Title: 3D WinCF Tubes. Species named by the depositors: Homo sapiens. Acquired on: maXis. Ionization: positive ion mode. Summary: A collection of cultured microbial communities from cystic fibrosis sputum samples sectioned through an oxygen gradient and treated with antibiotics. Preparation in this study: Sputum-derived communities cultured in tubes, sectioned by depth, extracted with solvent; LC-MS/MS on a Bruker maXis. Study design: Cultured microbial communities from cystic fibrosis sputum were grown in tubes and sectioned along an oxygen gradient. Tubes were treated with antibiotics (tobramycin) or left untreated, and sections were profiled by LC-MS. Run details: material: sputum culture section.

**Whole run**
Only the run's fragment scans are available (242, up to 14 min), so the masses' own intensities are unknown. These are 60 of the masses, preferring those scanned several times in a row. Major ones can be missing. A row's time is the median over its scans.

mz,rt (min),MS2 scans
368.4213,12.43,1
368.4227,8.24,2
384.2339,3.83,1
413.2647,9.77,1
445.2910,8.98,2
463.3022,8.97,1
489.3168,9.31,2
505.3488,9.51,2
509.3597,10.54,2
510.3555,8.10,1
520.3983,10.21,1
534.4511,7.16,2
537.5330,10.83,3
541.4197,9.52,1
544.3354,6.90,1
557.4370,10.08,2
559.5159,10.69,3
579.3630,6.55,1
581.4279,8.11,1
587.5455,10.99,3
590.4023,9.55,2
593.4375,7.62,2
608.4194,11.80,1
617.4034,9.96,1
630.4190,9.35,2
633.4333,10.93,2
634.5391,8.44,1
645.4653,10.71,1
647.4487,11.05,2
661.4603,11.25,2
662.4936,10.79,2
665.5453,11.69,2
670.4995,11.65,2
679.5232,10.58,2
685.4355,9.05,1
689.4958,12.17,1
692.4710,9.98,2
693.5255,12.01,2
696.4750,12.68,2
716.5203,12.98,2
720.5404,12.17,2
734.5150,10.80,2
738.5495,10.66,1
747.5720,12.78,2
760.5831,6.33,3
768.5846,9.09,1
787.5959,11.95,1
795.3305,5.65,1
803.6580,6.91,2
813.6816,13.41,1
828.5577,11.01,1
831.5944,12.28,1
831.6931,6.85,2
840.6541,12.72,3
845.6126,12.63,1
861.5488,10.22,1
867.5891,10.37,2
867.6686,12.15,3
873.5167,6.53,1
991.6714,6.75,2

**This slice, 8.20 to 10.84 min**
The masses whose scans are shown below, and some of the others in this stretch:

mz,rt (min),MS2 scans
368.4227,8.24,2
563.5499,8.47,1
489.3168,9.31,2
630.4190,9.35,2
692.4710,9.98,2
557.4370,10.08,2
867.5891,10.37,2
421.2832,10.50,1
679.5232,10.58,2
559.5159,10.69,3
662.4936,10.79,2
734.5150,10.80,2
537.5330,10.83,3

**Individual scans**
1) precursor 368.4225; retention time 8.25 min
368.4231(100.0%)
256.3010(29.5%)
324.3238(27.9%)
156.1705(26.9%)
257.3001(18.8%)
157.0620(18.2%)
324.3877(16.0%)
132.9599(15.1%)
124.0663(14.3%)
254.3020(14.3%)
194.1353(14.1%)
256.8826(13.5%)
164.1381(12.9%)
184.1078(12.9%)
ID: Tentative composition C25H54N+. This scan alone may not settle the call. Some main peaks are unassigned, so the spectrum may be mixed.

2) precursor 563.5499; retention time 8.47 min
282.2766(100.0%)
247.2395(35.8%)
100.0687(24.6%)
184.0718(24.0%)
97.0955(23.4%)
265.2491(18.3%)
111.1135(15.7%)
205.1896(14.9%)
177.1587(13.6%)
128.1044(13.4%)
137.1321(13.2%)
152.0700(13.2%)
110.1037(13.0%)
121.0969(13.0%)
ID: The ion at 282.2766 would be the monomer if this is a proton-bound dimer. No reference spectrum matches. Candidate ion formulas, none certain: C36H71N2O2+ 0.19. Low-mass fragments fit 137.1321 C10H17+.

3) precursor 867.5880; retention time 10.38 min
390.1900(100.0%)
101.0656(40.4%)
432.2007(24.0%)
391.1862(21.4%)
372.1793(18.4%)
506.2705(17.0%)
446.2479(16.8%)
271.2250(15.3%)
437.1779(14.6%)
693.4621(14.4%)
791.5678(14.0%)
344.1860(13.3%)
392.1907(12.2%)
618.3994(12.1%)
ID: Tentative composition C46H84NaO13+. Another ion of the same compound would help confirm this.
Assigned peaks: m/z 271.2250 C16H31O3+

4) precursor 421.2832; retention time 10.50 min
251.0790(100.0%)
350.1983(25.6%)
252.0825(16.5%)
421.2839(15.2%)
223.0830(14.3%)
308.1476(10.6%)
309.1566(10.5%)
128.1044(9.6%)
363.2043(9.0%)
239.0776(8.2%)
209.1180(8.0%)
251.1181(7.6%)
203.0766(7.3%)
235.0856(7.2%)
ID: C27H37N2O2+; most likely C27H36N2O2 as [M+H]+. No structure assigned. Class: Anthracenes.
Possible structures for C27H36N2O2 [M+H]+ (probability): 38% 1-(2-ethylhexylamino)-4-(pentylamino)anthracene-9,10-dione, CCCCCNc1ccc(NCC(CC)CCCC)c2c1C(=O)c1ccccc1C2=O; 12% CCCCC(CC)CNc1ccc(NCCC(C)C)c2c1C(=O)c1ccccc1C2=O; 50% something else
Assigned peaks: m/z 421.2839 C27H37N2O2+ precursor; m/z 363.2043 C23H27N2O2+ (loss of C4H10); m/z 309.1566 C19H21N2O2+ (loss of C8H16); m/z 251.1181 C16H15N2O+ (loss of C11H22O); m/z 251.0790 C15H11N2O2+ (loss of C12H26); m/z 235.0856 C15H11N2O+ (loss of C12H26O)

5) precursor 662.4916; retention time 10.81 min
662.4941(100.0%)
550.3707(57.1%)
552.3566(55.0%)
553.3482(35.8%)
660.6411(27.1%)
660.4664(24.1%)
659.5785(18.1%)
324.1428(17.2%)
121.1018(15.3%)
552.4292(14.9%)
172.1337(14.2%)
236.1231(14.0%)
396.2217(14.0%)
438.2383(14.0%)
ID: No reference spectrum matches. No confident formula. Low-mass fragments fit 172.1337 C9H18NO2+, 121.1018 C9H13+.

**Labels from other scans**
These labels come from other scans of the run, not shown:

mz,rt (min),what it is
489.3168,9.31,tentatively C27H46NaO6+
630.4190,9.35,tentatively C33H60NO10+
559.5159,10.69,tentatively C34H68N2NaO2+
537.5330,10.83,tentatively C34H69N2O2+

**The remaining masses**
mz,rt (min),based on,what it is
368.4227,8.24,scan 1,tentatively C25H54N+ (the spectrum may be mixed)
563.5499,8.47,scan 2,unlabelled
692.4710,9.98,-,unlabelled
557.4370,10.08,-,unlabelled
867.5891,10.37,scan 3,tentatively C46H84NaO13+
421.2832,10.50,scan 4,probably C27H36N2O2 [M+H]+
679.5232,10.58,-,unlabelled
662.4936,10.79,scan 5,unlabelled
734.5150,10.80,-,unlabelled